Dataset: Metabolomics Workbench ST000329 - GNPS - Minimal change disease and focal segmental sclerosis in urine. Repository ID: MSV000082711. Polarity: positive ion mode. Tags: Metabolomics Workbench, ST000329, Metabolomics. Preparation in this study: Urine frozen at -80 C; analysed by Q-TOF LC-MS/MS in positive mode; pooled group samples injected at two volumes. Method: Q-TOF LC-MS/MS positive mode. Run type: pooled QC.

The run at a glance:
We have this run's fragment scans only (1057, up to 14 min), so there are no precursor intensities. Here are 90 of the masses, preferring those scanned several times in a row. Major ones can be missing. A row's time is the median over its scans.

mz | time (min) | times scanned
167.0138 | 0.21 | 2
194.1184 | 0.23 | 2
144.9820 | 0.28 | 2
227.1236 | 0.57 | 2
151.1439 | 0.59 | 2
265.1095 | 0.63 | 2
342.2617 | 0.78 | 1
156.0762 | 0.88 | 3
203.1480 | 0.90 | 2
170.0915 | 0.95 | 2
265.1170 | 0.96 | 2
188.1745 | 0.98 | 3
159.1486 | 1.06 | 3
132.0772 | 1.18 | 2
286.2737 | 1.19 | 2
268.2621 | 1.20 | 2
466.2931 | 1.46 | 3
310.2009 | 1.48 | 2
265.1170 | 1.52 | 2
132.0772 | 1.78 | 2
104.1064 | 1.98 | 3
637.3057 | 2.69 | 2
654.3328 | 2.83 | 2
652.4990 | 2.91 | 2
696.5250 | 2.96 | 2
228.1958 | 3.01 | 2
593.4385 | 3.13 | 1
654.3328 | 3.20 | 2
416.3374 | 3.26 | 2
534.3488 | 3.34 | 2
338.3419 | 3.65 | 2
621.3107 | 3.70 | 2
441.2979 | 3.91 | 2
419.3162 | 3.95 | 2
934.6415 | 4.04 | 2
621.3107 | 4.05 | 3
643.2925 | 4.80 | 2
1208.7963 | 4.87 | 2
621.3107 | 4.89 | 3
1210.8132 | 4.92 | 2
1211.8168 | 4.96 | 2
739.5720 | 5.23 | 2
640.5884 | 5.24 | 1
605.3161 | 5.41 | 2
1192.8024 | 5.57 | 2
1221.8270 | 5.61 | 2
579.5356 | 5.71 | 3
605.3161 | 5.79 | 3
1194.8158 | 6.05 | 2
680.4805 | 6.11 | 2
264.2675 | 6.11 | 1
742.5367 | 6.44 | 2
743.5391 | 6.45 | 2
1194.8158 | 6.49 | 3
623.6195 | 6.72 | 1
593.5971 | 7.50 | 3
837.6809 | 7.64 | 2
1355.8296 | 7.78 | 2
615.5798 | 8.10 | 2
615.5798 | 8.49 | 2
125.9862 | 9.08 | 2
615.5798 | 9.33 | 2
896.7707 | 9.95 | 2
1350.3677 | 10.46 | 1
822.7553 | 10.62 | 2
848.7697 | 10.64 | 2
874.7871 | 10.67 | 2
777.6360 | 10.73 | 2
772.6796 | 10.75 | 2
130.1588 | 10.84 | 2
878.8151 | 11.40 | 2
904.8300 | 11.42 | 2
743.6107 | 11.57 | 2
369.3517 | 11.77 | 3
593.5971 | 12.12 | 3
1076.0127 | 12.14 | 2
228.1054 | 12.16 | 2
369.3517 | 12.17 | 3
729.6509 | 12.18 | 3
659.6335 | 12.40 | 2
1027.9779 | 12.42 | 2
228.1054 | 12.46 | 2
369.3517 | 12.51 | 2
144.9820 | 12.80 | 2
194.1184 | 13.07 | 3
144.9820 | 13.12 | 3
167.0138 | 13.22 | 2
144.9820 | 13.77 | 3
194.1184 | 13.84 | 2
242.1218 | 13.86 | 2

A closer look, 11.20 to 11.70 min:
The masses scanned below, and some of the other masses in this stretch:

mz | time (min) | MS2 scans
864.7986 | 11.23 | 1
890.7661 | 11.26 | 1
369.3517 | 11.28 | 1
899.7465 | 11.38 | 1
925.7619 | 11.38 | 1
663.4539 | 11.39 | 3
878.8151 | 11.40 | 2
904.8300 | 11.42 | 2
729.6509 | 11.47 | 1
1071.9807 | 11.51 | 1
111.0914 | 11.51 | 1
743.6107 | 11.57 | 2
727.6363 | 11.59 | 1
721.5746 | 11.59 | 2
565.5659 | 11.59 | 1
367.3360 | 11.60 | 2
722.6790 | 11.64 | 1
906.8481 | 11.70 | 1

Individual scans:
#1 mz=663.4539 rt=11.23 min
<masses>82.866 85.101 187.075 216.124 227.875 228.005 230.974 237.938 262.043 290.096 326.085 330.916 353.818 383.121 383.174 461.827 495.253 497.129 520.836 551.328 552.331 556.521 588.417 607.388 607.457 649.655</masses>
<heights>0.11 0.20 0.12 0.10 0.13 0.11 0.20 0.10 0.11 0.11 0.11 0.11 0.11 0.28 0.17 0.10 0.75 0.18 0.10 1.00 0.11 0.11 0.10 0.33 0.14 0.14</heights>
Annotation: Ion C42H64O4P+, likely [M+H]+ of C42H63O4P; structure open.

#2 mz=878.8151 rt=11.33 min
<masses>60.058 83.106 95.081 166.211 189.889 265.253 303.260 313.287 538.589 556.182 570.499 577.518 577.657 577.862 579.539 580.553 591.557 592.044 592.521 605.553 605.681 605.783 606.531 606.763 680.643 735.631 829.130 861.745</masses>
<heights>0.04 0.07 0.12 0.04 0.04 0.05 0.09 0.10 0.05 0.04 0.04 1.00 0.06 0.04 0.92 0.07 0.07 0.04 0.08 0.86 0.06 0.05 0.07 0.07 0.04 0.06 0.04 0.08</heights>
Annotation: Composition C55H108NO6+; not identified further. A better scan would help confirm this.

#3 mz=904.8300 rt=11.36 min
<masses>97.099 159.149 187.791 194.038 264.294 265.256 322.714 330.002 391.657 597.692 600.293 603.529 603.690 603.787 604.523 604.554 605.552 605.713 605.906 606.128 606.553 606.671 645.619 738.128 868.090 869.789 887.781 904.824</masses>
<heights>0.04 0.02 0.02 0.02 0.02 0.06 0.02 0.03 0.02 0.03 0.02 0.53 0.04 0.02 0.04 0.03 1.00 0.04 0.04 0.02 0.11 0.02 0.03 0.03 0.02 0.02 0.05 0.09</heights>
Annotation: Lipid: TG 54:2 (C57H106O6, [M+NH4]+).
Assigned peaks: 904.824: C57H110NO6+ (precursor); 605.552: C39H73O4+; 603.529: C39H71O4+

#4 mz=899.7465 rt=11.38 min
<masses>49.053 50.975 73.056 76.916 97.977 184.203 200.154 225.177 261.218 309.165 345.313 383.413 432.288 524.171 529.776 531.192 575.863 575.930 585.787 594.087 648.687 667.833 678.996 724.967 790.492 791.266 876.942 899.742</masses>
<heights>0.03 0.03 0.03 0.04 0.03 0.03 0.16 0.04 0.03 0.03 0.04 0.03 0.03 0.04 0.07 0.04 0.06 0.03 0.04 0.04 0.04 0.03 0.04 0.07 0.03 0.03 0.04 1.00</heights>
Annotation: Tentative composition C55H104KO6+. Another ion of the same compound would help confirm this.

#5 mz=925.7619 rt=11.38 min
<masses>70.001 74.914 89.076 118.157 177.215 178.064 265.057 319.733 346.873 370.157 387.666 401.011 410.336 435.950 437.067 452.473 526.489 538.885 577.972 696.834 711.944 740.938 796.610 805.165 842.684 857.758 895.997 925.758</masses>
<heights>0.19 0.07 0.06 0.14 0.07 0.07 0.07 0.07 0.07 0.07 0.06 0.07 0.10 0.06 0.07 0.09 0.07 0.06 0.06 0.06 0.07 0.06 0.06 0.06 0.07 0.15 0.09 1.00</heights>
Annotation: Elutes with scan 3, and the two masses fit one molecule, C57H106O6, as [M+NH4]+ there and [M+K]+ here. That would make the ion C57H106KO6+.

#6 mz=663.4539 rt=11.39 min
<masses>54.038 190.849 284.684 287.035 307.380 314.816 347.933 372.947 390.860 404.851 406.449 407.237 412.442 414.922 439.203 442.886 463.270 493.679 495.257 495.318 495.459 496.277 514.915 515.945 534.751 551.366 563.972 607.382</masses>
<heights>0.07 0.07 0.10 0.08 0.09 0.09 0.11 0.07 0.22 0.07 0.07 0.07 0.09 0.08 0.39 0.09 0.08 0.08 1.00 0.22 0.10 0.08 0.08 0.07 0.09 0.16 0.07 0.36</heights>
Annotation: Ion C42H64O4P+, likely [M+H]+ of C42H63O4P; structure open. Much of the strong signal is not assigned to this ion.

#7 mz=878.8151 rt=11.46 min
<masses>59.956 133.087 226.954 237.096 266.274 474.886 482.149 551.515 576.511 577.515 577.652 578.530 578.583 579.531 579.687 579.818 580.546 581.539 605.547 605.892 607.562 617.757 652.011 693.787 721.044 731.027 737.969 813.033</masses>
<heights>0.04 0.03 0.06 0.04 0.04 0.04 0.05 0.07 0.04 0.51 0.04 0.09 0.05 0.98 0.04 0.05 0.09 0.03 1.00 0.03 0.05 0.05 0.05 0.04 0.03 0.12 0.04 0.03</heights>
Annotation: triacylglycerol; TG 52:1; C55H104O6; [M+NH4]+.
Assigned peaks: 607.562: C39H75O4+; 605.547: C39H73O4+; 579.531: C37H71O4+; 578.583: C38H76NO2+; 577.515: C37H69O4+

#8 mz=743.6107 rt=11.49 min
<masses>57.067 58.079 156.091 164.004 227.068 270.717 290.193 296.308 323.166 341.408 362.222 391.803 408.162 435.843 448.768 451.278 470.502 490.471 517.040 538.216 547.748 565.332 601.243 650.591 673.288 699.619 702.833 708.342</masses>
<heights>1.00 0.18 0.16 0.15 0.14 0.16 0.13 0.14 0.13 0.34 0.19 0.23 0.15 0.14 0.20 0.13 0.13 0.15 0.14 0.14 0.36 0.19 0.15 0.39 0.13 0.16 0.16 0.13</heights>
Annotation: Tentative composition C49H84KO2+. Another ion of the same compound would help confirm this. Much of the strong signal is not assigned to this ion.

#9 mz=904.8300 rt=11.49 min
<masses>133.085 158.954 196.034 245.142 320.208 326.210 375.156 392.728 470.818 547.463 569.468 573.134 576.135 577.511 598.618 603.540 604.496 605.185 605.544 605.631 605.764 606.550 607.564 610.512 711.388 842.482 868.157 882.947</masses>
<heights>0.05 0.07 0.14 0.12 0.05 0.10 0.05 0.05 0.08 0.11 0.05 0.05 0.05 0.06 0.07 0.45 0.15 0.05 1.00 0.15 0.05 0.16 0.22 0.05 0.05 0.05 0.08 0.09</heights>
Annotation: Composition C57H110NO6+; not identified further. Likely class: Glycerolipids.
Assigned peaks: 607.564: C39H75O4+; 605.544: C39H73O4+; 326.210: C21H28NO2+; 320.208: C15H30NO6+

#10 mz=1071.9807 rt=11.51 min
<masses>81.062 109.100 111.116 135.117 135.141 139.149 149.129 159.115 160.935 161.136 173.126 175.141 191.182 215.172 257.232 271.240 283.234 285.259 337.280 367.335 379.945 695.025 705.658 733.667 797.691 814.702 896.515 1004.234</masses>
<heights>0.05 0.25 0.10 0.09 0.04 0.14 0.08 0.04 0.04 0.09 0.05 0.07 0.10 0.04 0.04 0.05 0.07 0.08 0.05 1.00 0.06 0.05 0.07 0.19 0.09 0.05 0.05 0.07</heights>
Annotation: Fragments with one fitting formula: 139.149 C10H19+, 135.117 C10H15+, 111.116 C8H15+.

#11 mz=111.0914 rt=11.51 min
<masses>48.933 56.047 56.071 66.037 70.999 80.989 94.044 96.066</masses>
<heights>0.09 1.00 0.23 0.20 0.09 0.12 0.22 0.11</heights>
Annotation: Tentative composition C6H11N2+. Much of the strong signal is not assigned to this ion.

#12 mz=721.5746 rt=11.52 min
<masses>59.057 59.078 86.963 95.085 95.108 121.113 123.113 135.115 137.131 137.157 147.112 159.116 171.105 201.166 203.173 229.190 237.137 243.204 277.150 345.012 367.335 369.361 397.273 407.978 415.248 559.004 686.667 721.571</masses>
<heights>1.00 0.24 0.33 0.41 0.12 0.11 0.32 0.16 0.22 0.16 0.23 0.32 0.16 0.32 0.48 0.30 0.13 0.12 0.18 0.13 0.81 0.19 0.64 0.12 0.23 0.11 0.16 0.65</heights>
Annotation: Fragments with one fitting formula: 159.116 C12H15+.

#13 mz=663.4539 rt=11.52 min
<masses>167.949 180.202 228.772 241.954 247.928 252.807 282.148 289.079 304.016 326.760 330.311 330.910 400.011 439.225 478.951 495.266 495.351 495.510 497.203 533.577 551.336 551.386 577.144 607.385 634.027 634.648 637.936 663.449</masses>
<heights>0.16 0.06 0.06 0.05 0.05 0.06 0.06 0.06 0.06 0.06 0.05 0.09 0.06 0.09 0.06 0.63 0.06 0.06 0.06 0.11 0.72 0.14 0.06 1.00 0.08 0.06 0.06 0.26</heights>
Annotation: Ion C42H64O4P+, likely [M+H]+ of C42H63O4P; structure open. Likely class: Organic phosphoric acids and derivatives.
Assigned peaks: 663.449: C42H64O4P+ (precursor); 607.385: C38H56O4P+ loss of C4H8; 495.266: C30H40O4P+ loss of C12H24
Structure candidates for C42H63O4P [M+H]+, most likely first: Tris(2,4-di-tert-butylphenyl)phosphate, CC(C)(C)c1ccc(OP(=O)(Oc2ccc(C(C)(C)C)cc2C(C)(C)C)Oc2ccc(C(C)(C)C)cc2C(C)(C)C)c(C(C)(C)C)c1: 0.15; something else: 0.85

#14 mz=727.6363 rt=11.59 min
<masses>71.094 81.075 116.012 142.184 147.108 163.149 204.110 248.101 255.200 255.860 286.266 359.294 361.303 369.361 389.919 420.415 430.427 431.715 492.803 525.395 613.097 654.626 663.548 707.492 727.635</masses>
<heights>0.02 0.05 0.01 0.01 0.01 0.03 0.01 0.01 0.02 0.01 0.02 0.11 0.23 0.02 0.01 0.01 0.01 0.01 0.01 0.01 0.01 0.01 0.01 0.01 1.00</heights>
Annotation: Ion C49H84NaO2+, likely [M+Na]+ of C49H84O2; structure open. Another ion of the same compound would help confirm this.
Assigned peaks: 727.635: C49H84NaO2+ (precursor); 361.303: C22H42NaO2+

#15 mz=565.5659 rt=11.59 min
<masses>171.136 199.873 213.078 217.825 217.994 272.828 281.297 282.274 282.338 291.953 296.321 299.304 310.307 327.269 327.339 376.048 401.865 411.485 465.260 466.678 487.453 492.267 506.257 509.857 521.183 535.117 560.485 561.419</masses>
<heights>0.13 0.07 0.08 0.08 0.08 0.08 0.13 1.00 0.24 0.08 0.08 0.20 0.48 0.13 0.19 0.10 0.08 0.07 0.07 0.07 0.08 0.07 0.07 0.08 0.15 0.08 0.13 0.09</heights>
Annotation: Tentative composition C36H73N2O2+. Much of the strong signal is not assigned to this ion.

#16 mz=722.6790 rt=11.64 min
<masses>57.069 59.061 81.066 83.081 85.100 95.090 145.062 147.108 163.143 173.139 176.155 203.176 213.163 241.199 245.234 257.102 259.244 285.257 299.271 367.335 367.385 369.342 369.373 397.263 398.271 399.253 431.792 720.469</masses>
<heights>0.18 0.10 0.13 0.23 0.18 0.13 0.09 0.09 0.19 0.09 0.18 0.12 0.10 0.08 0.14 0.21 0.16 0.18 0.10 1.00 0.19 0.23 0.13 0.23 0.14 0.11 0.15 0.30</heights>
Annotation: Comes out with scan 14, and together they fit one molecule, C49H84O2, as [M+Na]+ there and [M+NH4]+ here. That would make the ion C49H88NO2+.

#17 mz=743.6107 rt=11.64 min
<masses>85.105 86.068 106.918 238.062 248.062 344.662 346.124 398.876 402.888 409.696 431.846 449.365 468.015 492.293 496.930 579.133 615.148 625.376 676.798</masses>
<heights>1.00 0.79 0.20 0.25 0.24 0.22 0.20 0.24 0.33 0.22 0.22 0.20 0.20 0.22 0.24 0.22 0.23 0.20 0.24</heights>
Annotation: Appears at about the same time as scan 14, and the two masses fit one molecule, C49H84O2, as [M+Na]+ there and [M+K]+ here. That would make the ion C49H84KO2+.

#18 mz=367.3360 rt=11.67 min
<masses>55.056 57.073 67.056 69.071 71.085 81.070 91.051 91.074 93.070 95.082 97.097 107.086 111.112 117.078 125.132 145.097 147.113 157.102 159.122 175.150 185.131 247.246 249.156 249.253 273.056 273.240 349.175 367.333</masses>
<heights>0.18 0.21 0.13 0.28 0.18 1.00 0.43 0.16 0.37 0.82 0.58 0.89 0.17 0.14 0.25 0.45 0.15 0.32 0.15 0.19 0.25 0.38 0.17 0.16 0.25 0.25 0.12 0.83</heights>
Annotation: Tentative composition C27H43+. Much of the strong signal is not assigned to this ion.

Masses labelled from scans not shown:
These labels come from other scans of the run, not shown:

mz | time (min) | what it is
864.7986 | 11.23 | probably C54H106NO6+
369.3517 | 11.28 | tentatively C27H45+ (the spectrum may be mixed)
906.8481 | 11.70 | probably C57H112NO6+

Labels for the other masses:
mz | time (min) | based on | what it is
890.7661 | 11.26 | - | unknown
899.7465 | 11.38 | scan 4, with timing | probably [M+K]+ of the molecule that gives 878.8151 (TG 52:1)
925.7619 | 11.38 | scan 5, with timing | probably [M+K]+ of the molecule that gives 904.8300 (TG 54:2)
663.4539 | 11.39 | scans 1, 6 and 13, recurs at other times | probably C42H63O4P [M+H]+ (perhaps background, or a peak's tail)
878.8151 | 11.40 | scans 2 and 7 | TG 52:1, C55H104O6 [M+NH4]+
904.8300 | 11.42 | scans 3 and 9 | TG 54:2, C57H106O6 [M+NH4]+
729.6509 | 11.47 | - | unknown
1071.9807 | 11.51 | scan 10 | unknown
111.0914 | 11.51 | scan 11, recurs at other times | tentatively C6H11N2+ (the spectrum may be mixed) (perhaps background, or a peak's tail)
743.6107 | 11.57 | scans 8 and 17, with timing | probably [M+K]+ of the molecule that gives 727.6363 (C49H84O2)
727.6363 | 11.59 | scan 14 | probably C49H84O2 [M+Na]+
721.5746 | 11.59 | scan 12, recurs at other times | unknown (perhaps background, or a peak's tail)
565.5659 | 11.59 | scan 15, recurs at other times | tentatively C36H73N2O2+ (the spectrum may be mixed) (perhaps background, or a peak's tail)
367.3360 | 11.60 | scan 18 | tentatively C27H43+ (the spectrum may be mixed)
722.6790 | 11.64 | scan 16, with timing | probably [M+NH4]+ of the molecule that gives 727.6363 (C49H84O2)

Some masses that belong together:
- At 11.40 min, 2 masses probably come from one molecule, TG 52:1 (C55H104O6): 878.8151 [M+NH4]+ and 899.7465 [M+K]+.
- At 11.42 min, 2 masses probably come from one molecule, TG 54:2 (C57H106O6): 904.8300 [M+NH4]+ and 925.7619 [M+K]+.
- At 11.59 min, 3 masses probably come from one molecule, C49H84O2: 727.6363 [M+Na]+, 722.6790 [M+NH4]+ and 743.6107 [M+K]+.